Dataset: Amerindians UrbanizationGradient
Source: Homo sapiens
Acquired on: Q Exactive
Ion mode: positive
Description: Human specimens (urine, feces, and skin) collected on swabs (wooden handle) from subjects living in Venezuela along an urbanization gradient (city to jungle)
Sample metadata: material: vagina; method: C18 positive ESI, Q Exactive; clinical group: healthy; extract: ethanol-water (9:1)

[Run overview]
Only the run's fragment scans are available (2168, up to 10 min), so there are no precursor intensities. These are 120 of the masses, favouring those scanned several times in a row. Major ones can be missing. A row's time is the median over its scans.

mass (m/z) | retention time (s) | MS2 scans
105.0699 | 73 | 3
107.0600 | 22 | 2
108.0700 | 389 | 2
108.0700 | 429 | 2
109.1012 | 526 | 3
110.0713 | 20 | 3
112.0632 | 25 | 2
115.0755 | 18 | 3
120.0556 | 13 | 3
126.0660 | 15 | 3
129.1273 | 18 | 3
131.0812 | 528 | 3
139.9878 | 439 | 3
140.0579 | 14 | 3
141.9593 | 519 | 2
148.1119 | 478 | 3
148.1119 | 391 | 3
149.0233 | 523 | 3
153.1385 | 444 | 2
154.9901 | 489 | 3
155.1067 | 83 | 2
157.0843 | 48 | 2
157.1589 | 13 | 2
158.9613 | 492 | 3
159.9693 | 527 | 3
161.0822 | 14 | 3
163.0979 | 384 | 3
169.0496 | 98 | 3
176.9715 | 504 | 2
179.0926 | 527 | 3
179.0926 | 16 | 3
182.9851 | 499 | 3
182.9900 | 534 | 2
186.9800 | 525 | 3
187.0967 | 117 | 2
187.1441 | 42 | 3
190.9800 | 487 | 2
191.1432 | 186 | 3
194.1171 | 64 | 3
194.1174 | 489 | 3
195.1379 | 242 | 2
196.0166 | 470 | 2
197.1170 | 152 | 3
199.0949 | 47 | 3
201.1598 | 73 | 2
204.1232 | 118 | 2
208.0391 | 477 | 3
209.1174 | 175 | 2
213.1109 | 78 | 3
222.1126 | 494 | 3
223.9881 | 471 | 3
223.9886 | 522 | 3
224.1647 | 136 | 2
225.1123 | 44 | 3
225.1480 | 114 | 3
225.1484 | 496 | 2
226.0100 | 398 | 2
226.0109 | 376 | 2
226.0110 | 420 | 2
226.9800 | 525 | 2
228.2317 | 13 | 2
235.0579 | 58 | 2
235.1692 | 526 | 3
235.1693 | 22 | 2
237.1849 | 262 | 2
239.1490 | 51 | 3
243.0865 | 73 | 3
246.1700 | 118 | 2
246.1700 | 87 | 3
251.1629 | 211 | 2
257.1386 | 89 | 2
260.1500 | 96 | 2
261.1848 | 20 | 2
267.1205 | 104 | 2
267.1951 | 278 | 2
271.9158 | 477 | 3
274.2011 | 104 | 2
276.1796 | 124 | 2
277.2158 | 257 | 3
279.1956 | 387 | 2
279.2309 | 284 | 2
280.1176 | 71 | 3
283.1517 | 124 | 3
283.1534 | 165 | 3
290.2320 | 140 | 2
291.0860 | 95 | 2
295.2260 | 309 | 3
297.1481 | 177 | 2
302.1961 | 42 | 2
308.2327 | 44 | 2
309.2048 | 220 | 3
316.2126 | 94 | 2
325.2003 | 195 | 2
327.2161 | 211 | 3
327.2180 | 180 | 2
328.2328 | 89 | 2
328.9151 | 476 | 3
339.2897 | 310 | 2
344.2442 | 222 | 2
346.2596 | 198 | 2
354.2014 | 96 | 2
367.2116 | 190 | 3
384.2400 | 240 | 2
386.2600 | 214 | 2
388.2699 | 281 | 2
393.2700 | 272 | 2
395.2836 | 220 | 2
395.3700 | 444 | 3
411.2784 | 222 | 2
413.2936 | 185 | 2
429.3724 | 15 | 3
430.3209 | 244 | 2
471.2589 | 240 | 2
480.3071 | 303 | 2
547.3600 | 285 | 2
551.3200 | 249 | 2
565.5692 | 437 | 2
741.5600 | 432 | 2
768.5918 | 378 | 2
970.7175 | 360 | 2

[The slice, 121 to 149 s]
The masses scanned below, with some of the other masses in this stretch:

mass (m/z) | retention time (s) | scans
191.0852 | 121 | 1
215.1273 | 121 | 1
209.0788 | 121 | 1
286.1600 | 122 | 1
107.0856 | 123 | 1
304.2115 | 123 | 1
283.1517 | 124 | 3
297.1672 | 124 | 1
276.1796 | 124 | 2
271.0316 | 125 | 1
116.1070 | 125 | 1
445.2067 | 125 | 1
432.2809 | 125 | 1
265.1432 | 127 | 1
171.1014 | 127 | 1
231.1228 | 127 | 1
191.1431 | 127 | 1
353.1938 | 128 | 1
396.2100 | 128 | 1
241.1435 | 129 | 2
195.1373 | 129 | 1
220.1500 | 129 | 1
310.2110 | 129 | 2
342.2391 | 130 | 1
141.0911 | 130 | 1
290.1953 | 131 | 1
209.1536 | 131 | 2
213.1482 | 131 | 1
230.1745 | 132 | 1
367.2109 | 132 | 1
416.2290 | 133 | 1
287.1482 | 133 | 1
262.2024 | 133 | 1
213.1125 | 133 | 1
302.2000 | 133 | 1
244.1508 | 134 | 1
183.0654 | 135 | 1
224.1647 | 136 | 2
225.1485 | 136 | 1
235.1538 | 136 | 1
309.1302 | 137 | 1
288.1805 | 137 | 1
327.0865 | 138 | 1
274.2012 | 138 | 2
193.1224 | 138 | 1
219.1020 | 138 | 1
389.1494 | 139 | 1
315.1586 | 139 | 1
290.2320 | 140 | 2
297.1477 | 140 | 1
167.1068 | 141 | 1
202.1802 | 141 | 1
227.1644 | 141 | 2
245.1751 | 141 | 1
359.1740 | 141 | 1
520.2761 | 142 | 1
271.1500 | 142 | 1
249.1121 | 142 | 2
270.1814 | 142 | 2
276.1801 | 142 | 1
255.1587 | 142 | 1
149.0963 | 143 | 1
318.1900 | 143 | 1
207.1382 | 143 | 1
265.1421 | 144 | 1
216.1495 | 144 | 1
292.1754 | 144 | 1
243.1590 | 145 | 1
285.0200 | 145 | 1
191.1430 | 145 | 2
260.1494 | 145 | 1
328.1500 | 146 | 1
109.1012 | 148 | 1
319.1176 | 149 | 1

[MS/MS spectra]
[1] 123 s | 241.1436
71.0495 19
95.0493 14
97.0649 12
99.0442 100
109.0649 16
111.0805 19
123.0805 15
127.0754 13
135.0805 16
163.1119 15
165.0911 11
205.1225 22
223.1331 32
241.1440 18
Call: The ion is C13H21O4+. (p = 0.99).
Fragment ions:
71.0495 = C4H7O+
95.0493 = C6H7O+
97.0649 = C6H9O+
99.0442 = C5H7O2+
109.0649 = C7H9O+
111.0805 = C7H11O+
127.0754 = C7H11O2+
135.0805 = C9H11O+
163.1119 = C11H15O+ loss of C2H6O3
165.0911 = C10H13O2+ loss of C3H8O2
205.1225 = C13H17O2+ loss of 2 H2O
223.1331 = C13H19O3+ loss of H2O
241.1440 = C13H21O4+ precursor

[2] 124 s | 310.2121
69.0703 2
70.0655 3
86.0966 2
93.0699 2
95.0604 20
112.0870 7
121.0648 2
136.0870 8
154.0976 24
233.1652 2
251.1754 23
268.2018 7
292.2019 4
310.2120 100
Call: Ion C16H28N3O3+, likely [M+H]+ of C16H27N3O3; structure open. (p = 0.75).
Fragment ions:
69.0703 = C5H9+
70.0655 = C4H8N+
86.0966 = C5H12N+
93.0699 = C7H9+
95.0604 = C5H7N2+
112.0870 = C5H10N3+
121.0648 = C8H9O+
136.0870 = C7H10N3+
154.0976 = C7H12N3O+
233.1652 = C14H21N2O+ loss of C2H7NO2
251.1754 = C14H23N2O2+ loss of C2H5NO
268.2018 = C14H26N3O2+ loss of C2H2O
292.2019 = C16H26N3O2+ loss of H2O
310.2120 = C16H28N3O3+ precursor

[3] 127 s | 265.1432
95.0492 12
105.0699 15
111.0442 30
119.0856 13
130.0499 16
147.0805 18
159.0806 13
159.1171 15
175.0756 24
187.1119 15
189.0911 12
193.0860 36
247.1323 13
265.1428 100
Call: The ion is C15H21O4+. (p = 1.00).
Fragment ions:
95.0492 = C6H7O+
105.0699 = C8H9+
111.0442 = C6H7O2+
119.0856 = C9H11+
147.0805 = C10H11O+
159.0806 = C11H11O+
159.1171 = C12H15+
175.0756 = C11H11O2+ loss of C4H10O2
187.1119 = C13H15O+ loss of C2H6O3
189.0911 = C12H13O2+ loss of C3H8O2
193.0860 = C11H13O3+ loss of C4H8O
247.1323 = C15H19O3+ loss of H2O
265.1428 = C15H21O4+ precursor

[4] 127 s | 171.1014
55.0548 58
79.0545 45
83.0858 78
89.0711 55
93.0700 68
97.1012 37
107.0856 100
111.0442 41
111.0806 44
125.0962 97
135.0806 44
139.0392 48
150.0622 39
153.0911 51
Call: Ion C9H15O3+, likely [M+H]+ of C9H14O3; structure open. (p = 0.85).
Fragment ions:
55.0548 = C4H7+
79.0545 = C6H7+ loss of C3H8O3
83.0858 = C6H11+ loss of C3H4O3
93.0700 = C7H9+ loss of C2H6O3
97.1012 = C7H13+ loss of C2H2O3
107.0856 = C8H11+ loss of CH2O2 + H2O
111.0442 = C6H7O2+ loss of C3H8O
111.0806 = C7H11O+ loss of C2H4O2
135.0806 = C9H11O+ loss of 2 H2O
153.0911 = C9H13O2+ loss of H2O

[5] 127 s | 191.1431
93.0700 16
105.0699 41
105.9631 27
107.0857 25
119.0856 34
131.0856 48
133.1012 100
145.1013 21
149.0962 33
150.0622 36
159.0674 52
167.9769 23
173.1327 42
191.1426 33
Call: The ion is C13H19O+. (p = 1.00).
Fragment ions:
93.0700 = C7H9+ loss of C6H10O
105.0699 = C8H9+ loss of C5H10O
107.0857 = C8H11+ loss of C5H8O
119.0856 = C9H11+ loss of C4H8O
131.0856 = C10H11+ loss of C3H8O
145.1013 = C11H13+ loss of C2H6O
149.0962 = C10H13O+ loss of C3H6
173.1327 = C13H17+ loss of H2O
191.1426 = C13H19O+ precursor

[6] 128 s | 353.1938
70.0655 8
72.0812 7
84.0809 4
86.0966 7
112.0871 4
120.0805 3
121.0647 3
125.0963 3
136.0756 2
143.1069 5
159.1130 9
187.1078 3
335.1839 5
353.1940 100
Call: Losses from the precursor: H2O to 335.1839. Small ions: 143.1069 C8H15O2+, 120.0805 C8H10N+, 86.0966 C5H12N+, 84.0809 C5H10N+, 72.0812 C4H10N+, 70.0655 C4H8N+.

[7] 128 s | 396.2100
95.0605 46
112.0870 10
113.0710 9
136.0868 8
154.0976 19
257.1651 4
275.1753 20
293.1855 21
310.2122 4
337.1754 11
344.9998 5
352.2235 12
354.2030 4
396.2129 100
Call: Ion formula probably C19H30N3O6+. (p = 0.70).
Fragment ions:
95.0605 = C5H7N2+
112.0870 = C5H10N3+
113.0710 = C5H9N2O+
136.0868 = C7H10N3+
154.0976 = C7H12N3O+
257.1651 = C16H21N2O+
275.1753 = C16H23N2O2+
293.1855 = C16H25N2O3+
310.2122 = C16H28N3O3+ loss of C3H2O3
337.1754 = C17H25N2O5+ loss of C2H5NO
352.2235 = C18H30N3O4+ loss of CO2
354.2030 = C17H28N3O5+ loss of C2H2O
396.2129 = C19H30N3O6+ precursor

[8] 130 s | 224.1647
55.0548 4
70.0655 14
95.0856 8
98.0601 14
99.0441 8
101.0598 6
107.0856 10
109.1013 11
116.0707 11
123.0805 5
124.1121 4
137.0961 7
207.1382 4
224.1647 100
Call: Ion formula probably C13H22NO2+. (p = 0.88).
Fragment ions:
55.0548 = C4H7+
70.0655 = C4H8N+
95.0856 = C7H11+
98.0601 = C5H8NO+
99.0441 = C5H7O2+
101.0598 = C5H9O2+
107.0856 = C8H11+
109.1013 = C8H13+
116.0707 = C5H10NO2+
124.1121 = C8H14N+
137.0961 = C9H13O+ loss of C4H9NO
207.1382 = C13H19O2+ loss of NH3
224.1647 = C13H22NO2+ precursor

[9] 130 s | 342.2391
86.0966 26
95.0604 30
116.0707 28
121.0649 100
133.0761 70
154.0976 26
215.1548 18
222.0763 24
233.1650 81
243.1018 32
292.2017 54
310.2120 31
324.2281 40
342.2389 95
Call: Ion C17H32N3O4+, likely [M+H]+ of C17H31N3O4; structure open. (p = 0.86).
Fragment ions:
86.0966 = C5H12N+
95.0604 = C5H7N2+
116.0707 = C5H10NO2+
121.0649 = C8H9O+
133.0761 = C8H9N2+
154.0976 = C7H12N3O+
215.1548 = C14H19N2+
233.1650 = C14H21N2O+
292.2017 = C16H26N3O2+
310.2120 = C16H28N3O3+ loss of CH4O
324.2281 = C17H30N3O3+ loss of H2O
342.2389 = C17H32N3O4+ precursor

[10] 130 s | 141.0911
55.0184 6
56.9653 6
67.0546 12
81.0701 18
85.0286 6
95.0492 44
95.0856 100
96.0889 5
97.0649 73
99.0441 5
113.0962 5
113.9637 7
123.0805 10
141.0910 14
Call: The ion is C8H13O2+. (p = 0.99).
Fragment ions:
55.0184 = C3H3O+ loss of C5H10O
67.0546 = C5H7+ loss of C3H6O2
81.0701 = C6H9+ loss of C2H4O2
85.0286 = C4H5O2+ loss of C4H8
95.0492 = C6H7O+ loss of C2H6O
95.0856 = C7H11+ loss of CH2O2
97.0649 = C6H9O+ loss of C2H4O
99.0441 = C5H7O2+ loss of C3H6
113.0962 = C7H13O+ loss of CO
141.0910 = C8H13O2+ precursor

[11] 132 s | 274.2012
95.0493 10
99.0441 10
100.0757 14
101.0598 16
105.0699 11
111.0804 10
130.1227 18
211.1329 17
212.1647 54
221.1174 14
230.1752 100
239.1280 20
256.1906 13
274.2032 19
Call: Ion C14H28NO4+, likely [M+H]+ of C14H27NO4; structure open. (p = 0.82).
Fragment ions:
95.0493 = C6H7O+
99.0441 = C5H7O2+
100.0757 = C5H10NO+
101.0598 = C5H9O2+
105.0699 = C8H9+
111.0804 = C7H11O+
130.1227 = C7H16NO+
211.1329 = C12H19O3+
212.1647 = C12H22NO2+ loss of C2H6O2
230.1752 = C12H24NO3+ loss of C2H4O
256.1906 = C14H26NO3+ loss of H2O
274.2032 = C14H28NO4+ precursor

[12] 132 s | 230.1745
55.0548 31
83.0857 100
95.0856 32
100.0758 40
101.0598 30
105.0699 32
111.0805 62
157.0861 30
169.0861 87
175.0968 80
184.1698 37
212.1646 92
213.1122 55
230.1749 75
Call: The ion is C12H24NO3+. (p = 1.00).
Fragment ions:
55.0548 = C4H7+
83.0857 = C6H11+
95.0856 = C7H11+
100.0758 = C5H10NO+
101.0598 = C5H9O2+
105.0699 = C8H9+
111.0805 = C7H11O+
157.0861 = C8H13O3+ loss of C4H11N
184.1698 = C11H22NO+ loss of CH2O2
212.1646 = C12H22NO2+ loss of H2O
230.1749 = C12H24NO3+ precursor

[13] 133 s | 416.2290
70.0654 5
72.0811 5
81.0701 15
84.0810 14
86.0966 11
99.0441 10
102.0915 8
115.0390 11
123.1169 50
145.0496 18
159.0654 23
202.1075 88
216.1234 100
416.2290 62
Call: Ion C20H34NO8+, likely [M+H]+ of C20H33NO8; structure open. (p = 0.94).
Fragment ions:
70.0654 = C4H8N+
72.0811 = C4H10N+
81.0701 = C6H9+
84.0810 = C5H10N+
86.0966 = C5H12N+
99.0441 = C5H7O2+
102.0915 = C5H12NO+
115.0390 = C5H7O3+
123.1169 = C9H15+
145.0496 = C6H9O4+
159.0654 = C7H11O4+
202.1075 = C9H16NO4+
216.1234 = C10H18NO4+
416.2290 = C20H34NO8+ precursor

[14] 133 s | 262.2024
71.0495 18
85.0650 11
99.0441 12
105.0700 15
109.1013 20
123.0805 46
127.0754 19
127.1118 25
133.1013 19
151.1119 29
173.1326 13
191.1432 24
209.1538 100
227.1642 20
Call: Ion C13H28NO4+, likely [M+NH4]+ of C13H24O4; structure open. (p = 0.90).
Fragment ions:
71.0495 = C4H7O+
85.0650 = C5H9O+
99.0441 = C5H7O2+
105.0700 = C8H9+
109.1013 = C8H13+
127.0754 = C7H11O2+
127.1118 = C8H15O+
151.1119 = C10H15O+
173.1326 = C13H17+
191.1432 = C13H19O+
209.1538 = C13H21O2+ loss of 2 H2O + NH3
227.1642 = C13H23O3+ loss of H2O + NH3

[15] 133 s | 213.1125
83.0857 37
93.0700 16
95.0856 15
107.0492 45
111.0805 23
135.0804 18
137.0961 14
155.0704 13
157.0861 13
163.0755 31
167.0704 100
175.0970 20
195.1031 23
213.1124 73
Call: The ion is C11H17O4+. (p = 1.00).
Fragment ions:
83.0857 = C6H11+
93.0700 = C7H9+
95.0856 = C7H11+
107.0492 = C7H7O+
111.0805 = C7H11O+
135.0804 = C9H11O+ loss of C2H6O3
137.0961 = C9H13O+ loss of C2H4O3
155.0704 = C8H11O3+ loss of C3H6O
157.0861 = C8H13O3+ loss of C3H4O
163.0755 = C10H11O2+
167.0704 = C9H11O3+ loss of C2H6O
175.0970 = C8H15O4+ loss of C3H2
213.1124 = C11H17O4+ precursor

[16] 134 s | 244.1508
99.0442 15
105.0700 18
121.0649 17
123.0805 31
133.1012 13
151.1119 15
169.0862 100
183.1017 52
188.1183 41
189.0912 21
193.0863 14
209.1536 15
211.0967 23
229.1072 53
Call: Not annotated.

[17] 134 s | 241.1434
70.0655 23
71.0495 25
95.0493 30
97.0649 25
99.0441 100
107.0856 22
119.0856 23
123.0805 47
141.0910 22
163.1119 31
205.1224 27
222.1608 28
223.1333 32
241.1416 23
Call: Formula C13H20O4 ([M+H]+), rings plus double bonds: 4. No structure assigned.
Fragment ions:
71.0495 = C4H7O+
95.0493 = C6H7O+
97.0649 = C6H9O+
99.0441 = C5H7O2+
107.0856 = C8H11+
119.0856 = C9H11+
141.0910 = C8H13O2+
163.1119 = C11H15O+ loss of C2H6O3
205.1224 = C13H17O2+ loss of 2 H2O
223.1333 = C13H19O3+ loss of H2O
241.1416 = C13H21O4+ precursor

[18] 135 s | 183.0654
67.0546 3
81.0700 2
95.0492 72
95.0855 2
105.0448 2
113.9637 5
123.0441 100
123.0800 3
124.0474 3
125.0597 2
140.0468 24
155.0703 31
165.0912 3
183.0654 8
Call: Ion C9H11O4+, likely [M+H]+ of C9H10O4; structure open. (p = 0.97).
Ranked candidates for C9H10O4 [M+H]+:
Syringaldehyde, COc1cc(C=O)cc(OC)c1O 0.29
5-hydroxy-2,4-dimethoxybenzaldehyde, COc1cc(OC)c(C=O)cc1O 0.03
4-hydroxy-2,5-dimethoxybenzaldehyde, COc1cc(C=O)c(OC)cc1O 0.03
something else 0.65
Fragment ions:
95.0492 = C6H7O+ loss of C3H4O3
123.0441 = C7H7O2+ loss of C2H4O2
140.0468 = C7H8O3+•
155.0703 = C8H11O3+ loss of CO
183.0654 = C9H11O4+ precursor

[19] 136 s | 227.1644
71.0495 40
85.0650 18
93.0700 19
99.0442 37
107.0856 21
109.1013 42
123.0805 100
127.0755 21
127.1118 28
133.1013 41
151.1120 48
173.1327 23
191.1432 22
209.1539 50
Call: Level 3: related to the [M+H]+ ion of 7-methylidene-10-oxo-4-propan-2-ylundec-5-enoic acid, C=C(C=CC(CCC(=O)O)C(C)C)CCC(C)=O, with -C2H2 (-26.0157 Da). Ion C13H23O3+, neutral C13H22O3. The formula is firmer than the structure.
Fragment ions:
71.0495 = C4H7O+
85.0650 = C5H9O+
93.0700 = C7H9+
99.0442 = C5H7O2+
107.0856 = C8H11+
109.1013 = C8H13+
127.0755 = C7H11O2+
127.1118 = C8H15O+
151.1120 = C10H15O+ loss of C3H8O2
173.1327 = C13H17+ loss of 3 H2O
191.1432 = C13H19O+ loss of 2 H2O
209.1539 = C13H21O2+ loss of H2O

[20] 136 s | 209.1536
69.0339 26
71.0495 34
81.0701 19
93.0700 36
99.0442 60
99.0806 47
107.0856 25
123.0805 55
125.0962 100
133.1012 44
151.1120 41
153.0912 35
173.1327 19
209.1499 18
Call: The ion is C13H21O2+. (p = 1.00).
Fragment ions:
69.0339 = C4H5O+
71.0495 = C4H7O+
81.0701 = C6H9+
93.0700 = C7H9+
99.0442 = C5H7O2+
99.0806 = C6H11O+
107.0856 = C8H11+
151.1120 = C10H15O+ loss of C3H6O
153.0912 = C9H13O2+ loss of C4H8
173.1327 = C13H17+ loss of 2 H2O

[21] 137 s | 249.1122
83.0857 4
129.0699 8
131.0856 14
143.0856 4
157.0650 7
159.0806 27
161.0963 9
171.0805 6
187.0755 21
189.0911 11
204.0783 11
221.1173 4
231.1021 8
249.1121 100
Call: The ion is C14H17O4+. (p = 1.00).
Fragment ions:
83.0857 = C6H11+
129.0699 = C10H9+
131.0856 = C10H11+
143.0856 = C11H11+
157.0650 = C11H9O+ loss of C3H8O3
159.0806 = C11H11O+ loss of C3H6O3
161.0963 = C11H13O+ loss of C3H4O3
171.0805 = C12H11O+ loss of C2H6O3
187.0755 = C12H11O2+ loss of C2H6O2
189.0911 = C12H13O2+ loss of C2H4O2
204.0783 = C12H12O3+•
221.1173 = C13H17O3+ loss of CO
231.1021 = C14H15O3+ loss of H2O
249.1121 = C14H17O4+ precursor

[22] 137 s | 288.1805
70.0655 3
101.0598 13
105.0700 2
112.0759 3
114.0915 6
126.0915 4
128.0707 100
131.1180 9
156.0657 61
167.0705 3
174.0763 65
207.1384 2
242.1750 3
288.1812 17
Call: Ion C14H26NO5+, likely [M+H]+ of C14H25NO5; structure open. (p = 0.89).
Fragment ions:
101.0598 = C5H9O2+
114.0915 = C6H12NO+
126.0915 = C7H12NO+
128.0707 = C6H10NO2+
156.0657 = C7H10NO3+
174.0763 = C7H12NO4+
288.1812 = C14H26NO5+ precursor

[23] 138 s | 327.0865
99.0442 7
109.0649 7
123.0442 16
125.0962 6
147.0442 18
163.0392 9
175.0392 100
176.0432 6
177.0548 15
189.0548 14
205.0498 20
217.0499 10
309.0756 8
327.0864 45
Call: The ion is C18H15O6+. (p = 1.00).
Fragment ions:
99.0442 = C5H7O2+
109.0649 = C7H9O+
123.0442 = C7H7O2+
147.0442 = C9H7O2+
163.0392 = C9H7O3+
175.0392 = C10H7O3+
177.0548 = C10H9O3+
189.0548 = C11H9O3+
205.0498 = C11H9O4+
217.0499 = C12H9O4+
309.0756 = C18H13O5+ loss of H2O
327.0864 = C18H15O6+ precursor

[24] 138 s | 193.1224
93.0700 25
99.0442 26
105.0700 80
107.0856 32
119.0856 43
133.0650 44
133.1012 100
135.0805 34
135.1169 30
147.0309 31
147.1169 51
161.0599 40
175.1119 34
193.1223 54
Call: The ion is C12H17O2+. (p = 1.00).
Fragment ions:
93.0700 = C7H9+
99.0442 = C5H7O2+ loss of C7H10
105.0700 = C8H9+ loss of C4H8O2
107.0856 = C8H11+ loss of C4H6O2
119.0856 = C9H11+ loss of C3H6O2
133.0650 = C9H9O+ loss of C3H8O
135.0805 = C9H11O+ loss of C3H6O
135.1169 = C10H15+ loss of C2H2O2
147.1169 = C11H15+ loss of CH2O2
175.1119 = C12H15O+ loss of H2O
193.1223 = C12H17O2+ precursor

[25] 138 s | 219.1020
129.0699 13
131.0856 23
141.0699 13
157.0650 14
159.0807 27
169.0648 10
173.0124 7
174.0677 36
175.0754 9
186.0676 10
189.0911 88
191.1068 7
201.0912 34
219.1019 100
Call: The ion is C13H15O3+. (p = 1.00).
Fragment ions:
129.0699 = C10H9+ loss of C3H6O3
131.0856 = C10H11+ loss of C3H4O3
141.0699 = C11H9+ loss of C2H6O3
157.0650 = C11H9O+ loss of C2H6O2
159.0807 = C11H11O+ loss of C2H4O2
169.0648 = C12H9O+
174.0677 = C11H10O2+•
175.0754 = C11H11O2+ loss of C2H4O
186.0676 = C12H10O2+•
189.0911 = C12H13O2+ loss of CH2O
191.1068 = C12H15O2+ loss of CO
201.0912 = C13H13O2+ loss of H2O
219.1019 = C13H15O3+ precursor

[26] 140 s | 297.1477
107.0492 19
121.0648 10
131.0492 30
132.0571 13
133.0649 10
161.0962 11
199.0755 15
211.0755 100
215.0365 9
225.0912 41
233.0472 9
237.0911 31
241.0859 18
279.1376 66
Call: Ion C19H21O3+, likely [M+H]+ of C19H20O3; structure open. (p = 0.97).
Ranked candidates for C19H20O3 [M+H]+:
Acerogenin L, O=C1CCCCc2ccc(cc2)Oc2cc(ccc2O)CC1 0.06
Oc1ccc2cc1Oc1ccc(cc1)CCC(O)CCC=C2 (in silico) 0.04
something else 0.90
Fragment ions:
107.0492 = C7H7O+
121.0648 = C8H9O+
131.0492 = C9H7O+
132.0571 = C9H8O+•
133.0649 = C9H9O+
161.0962 = C11H13O+
199.0755 = C13H11O2+ loss of C6H10O
211.0755 = C14H11O2+ loss of C5H10O
225.0912 = C15H13O2+ loss of C4H8O
237.0911 = C16H13O2+ loss of C3H8O
241.0859 = C15H13O3+ loss of C4H8
279.1376 = C19H19O2+ loss of H2O

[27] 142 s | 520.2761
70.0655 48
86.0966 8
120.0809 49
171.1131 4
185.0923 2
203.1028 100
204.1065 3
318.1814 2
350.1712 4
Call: Ion C25H38N5O7+, likely [M+H]+ of C25H37N5O7; structure open. (p = 1.00). Class: Polypeptides.
Ranked candidates for C25H37N5O7 [M+H]+:
CC(N)C(=O)NC(C(=O)NC(Cc1ccccc1)C(=O)N1CCCC1C(=O)NC(CO)C(=O)O)C(C)C (in silico) 0.14
something else 0.86
Fragment ions:
70.0655 = C4H8N+
86.0966 = C5H12N+
120.0809 = C8H10N+
171.1131 = C8H15N2O2+
203.1028 = C8H15N2O4+
350.1712 = C17H24N3O5+

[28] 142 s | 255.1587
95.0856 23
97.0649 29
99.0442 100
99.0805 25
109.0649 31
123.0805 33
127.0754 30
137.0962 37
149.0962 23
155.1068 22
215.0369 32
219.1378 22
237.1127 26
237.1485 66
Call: The ion is C14H23O4+. (p = 0.93).
Fragment ions:
95.0856 = C7H11+
97.0649 = C6H9O+
99.0442 = C5H7O2+
99.0805 = C6H11O+
109.0649 = C7H9O+
127.0754 = C7H11O2+
137.0962 = C9H13O+
149.0962 = C10H13O+
155.1068 = C9H15O2+
219.1378 = C14H19O2+ loss of 2 H2O
237.1485 = C14H21O3+ loss of H2O

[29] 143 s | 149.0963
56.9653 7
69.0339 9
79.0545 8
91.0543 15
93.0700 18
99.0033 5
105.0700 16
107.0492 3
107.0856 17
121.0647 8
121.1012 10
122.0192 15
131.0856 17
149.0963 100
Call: The ion is C10H13O+. (p = 1.00).
Fragment ions:
69.0339 = C4H5O+ loss of C6H8
79.0545 = C6H7+ loss of C4H6O
91.0543 = C7H7+ loss of C3H6O
93.0700 = C7H9+ loss of C3H4O
105.0700 = C8H9+ loss of C2H4O
107.0492 = C7H7O+ loss of C3H6
107.0856 = C8H11+ loss of C2H2O
121.0647 = C8H9O+ loss of C2H4
131.0856 = C10H11+ loss of H2O
149.0963 = C10H13O+ precursor

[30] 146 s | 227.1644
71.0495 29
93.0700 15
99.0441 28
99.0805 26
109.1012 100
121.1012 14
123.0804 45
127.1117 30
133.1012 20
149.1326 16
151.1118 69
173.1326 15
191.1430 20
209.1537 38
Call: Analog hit: 7-methylidene-10-oxo-4-propan-2-ylundec-5-enoic acid | C=C(C=CC(CCC(=O)O)C(C)C)CCC(C)=O | [M+H]+ | delta -26.0157 | -C2H2. Formula C13H22O3, [M+H]+. Treat the relationship as a lead only.
Fragment ions:
71.0495 = C4H7O+
93.0700 = C7H9+
99.0441 = C5H7O2+
109.1012 = C8H13+
127.1117 = C8H15O+
149.1326 = C11H17+ loss of C2H6O3
151.1118 = C10H15O+ loss of C3H8O2
173.1326 = C13H17+ loss of 3 H2O
191.1430 = C13H19O+ loss of 2 H2O
209.1537 = C13H21O2+ loss of H2O

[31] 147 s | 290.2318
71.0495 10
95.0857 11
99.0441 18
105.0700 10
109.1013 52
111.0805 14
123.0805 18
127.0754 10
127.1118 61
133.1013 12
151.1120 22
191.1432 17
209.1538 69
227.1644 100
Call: Ion C15H32NO4+, likely [M+NH4]+ of C15H28O4; structure open. (p = 0.85).
Fragment ions:
71.0495 = C4H7O+
95.0857 = C7H11+
99.0441 = C5H7O2+
105.0700 = C8H9+
109.1013 = C8H13+
111.0805 = C7H11O+
127.0754 = C7H11O2+
127.1118 = C8H15O+
151.1120 = C10H15O+
191.1432 = C13H19O+
209.1538 = C13H21O2+
227.1644 = C13H23O3+

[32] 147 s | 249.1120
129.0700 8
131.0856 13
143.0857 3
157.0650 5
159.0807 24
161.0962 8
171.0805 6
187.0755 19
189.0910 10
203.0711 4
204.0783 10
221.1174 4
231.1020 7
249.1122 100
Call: The ion is C14H17O4+. (p = 1.00).
Fragment ions:
129.0700 = C10H9+
131.0856 = C10H11+
143.0857 = C11H11+
157.0650 = C11H9O+ loss of C3H8O3
159.0807 = C11H11O+ loss of C3H6O3
161.0962 = C11H13O+ loss of C3H4O3
171.0805 = C12H11O+ loss of C2H6O3
187.0755 = C12H11O2+ loss of C2H6O2
189.0910 = C12H13O2+ loss of C2H4O2
203.0711 = C12H11O3+ loss of C2H6O
204.0783 = C12H12O3+•
221.1174 = C13H17O3+ loss of CO
231.1020 = C14H15O3+ loss of H2O
249.1122 = C14H17O4+ precursor

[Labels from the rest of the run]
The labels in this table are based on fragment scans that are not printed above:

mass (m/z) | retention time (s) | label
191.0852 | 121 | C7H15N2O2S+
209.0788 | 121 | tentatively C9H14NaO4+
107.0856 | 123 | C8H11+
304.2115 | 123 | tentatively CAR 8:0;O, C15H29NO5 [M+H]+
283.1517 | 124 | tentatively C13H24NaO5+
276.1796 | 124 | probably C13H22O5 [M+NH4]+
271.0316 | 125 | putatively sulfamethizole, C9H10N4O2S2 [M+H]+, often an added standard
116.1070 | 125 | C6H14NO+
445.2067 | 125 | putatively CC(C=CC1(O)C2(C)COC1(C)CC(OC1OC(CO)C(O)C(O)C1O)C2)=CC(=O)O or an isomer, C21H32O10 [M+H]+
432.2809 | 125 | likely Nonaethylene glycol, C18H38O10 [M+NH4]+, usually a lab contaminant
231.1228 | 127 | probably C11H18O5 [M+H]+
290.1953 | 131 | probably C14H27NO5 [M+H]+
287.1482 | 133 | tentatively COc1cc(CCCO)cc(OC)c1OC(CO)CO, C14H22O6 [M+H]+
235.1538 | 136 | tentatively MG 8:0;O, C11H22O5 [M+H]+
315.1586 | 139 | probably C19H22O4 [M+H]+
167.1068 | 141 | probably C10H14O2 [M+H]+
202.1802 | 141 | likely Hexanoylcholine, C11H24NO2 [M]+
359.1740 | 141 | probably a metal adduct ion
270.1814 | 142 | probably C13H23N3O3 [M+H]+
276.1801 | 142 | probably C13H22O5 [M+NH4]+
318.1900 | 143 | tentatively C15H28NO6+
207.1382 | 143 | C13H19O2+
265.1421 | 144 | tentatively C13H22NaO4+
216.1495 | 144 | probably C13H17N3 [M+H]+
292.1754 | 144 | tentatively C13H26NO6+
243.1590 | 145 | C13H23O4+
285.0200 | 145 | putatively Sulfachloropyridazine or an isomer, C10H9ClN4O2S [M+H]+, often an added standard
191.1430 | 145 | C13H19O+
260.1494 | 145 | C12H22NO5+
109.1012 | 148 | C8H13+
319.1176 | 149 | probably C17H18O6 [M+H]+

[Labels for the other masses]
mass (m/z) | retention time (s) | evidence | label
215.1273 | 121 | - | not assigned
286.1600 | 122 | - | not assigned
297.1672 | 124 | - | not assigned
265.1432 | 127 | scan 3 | C15H21O4+
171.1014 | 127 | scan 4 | probably C9H14O3 [M+H]+
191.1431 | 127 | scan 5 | C13H19O+
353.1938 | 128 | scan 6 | not assigned
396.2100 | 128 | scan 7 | tentatively C19H30N3O6+
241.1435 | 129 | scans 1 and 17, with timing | probably [M+H-H2O]+ of the molecule that gives 276.1796 (C13H22O5)
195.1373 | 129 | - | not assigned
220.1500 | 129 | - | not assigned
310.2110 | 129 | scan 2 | probably C16H27N3O3 [M+H]+
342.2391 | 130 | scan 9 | probably C17H31N3O4 [M+H]+
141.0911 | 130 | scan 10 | C8H13O2+
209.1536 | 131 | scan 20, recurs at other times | C13H21O2+ (perhaps background, or a peak's tail)
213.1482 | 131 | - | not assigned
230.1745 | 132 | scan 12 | C12H24NO3+
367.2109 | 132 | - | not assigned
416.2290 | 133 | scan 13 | probably C20H33NO8 [M+H]+
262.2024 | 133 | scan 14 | probably C13H24O4 [M+NH4]+
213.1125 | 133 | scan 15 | C11H17O4+
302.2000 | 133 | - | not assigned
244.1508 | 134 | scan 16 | not assigned
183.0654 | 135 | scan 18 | probably C9H10O4 [M+H]+
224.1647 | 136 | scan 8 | tentatively C13H22NO2+
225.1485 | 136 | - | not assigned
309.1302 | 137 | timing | probably [M+Na]+ of the molecule that gives 287.1482 (tentatively COc1cc(CCCO)cc(OC)c1OC(CO)CO)
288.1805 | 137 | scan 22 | probably C14H25NO5 [M+H]+
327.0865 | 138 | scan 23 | C18H15O6+
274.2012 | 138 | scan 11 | probably C14H27NO4 [M+H]+
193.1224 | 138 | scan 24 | C12H17O2+
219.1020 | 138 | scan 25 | C13H15O3+
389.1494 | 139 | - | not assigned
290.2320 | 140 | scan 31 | probably C15H28O4 [M+NH4]+
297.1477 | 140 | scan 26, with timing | probably [M+H-H2O]+ of the molecule that gives 315.1586 (C19H22O4)
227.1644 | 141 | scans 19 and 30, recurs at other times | probably C13H22O3 [M+H]+ (perhaps background, or a peak's tail)
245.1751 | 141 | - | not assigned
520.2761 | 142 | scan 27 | probably C25H37N5O7 [M+H]+
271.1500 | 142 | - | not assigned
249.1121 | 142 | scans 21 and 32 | C14H17O4+
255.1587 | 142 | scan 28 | C14H23O4+
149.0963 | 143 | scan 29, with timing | probably [M+H-H2O]+ of the molecule that gives 167.1068 (C10H14O2)
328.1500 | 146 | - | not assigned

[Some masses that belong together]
- At 124 s, 2 masses probably come from one molecule, C13H22O5: 276.1796 [M+NH4]+ and 241.1435 [M+H-H2O]+.
- At 133 s, 2 masses probably come from one molecule, tentatively COc1cc(CCCO)cc(OC)c1OC(CO)CO (C14H22O6): 287.1482 [M+H]+ and 309.1302 [M+Na]+.
- At 139 s, 2 masses probably come from one molecule, C19H22O4: 315.1586 [M+H]+ and 297.1477 [M+H-H2O]+.
- At 141 s, 2 masses probably come from one molecule, C10H14O2: 167.1068 [M+H]+ and 149.0963 [M+H-H2O]+.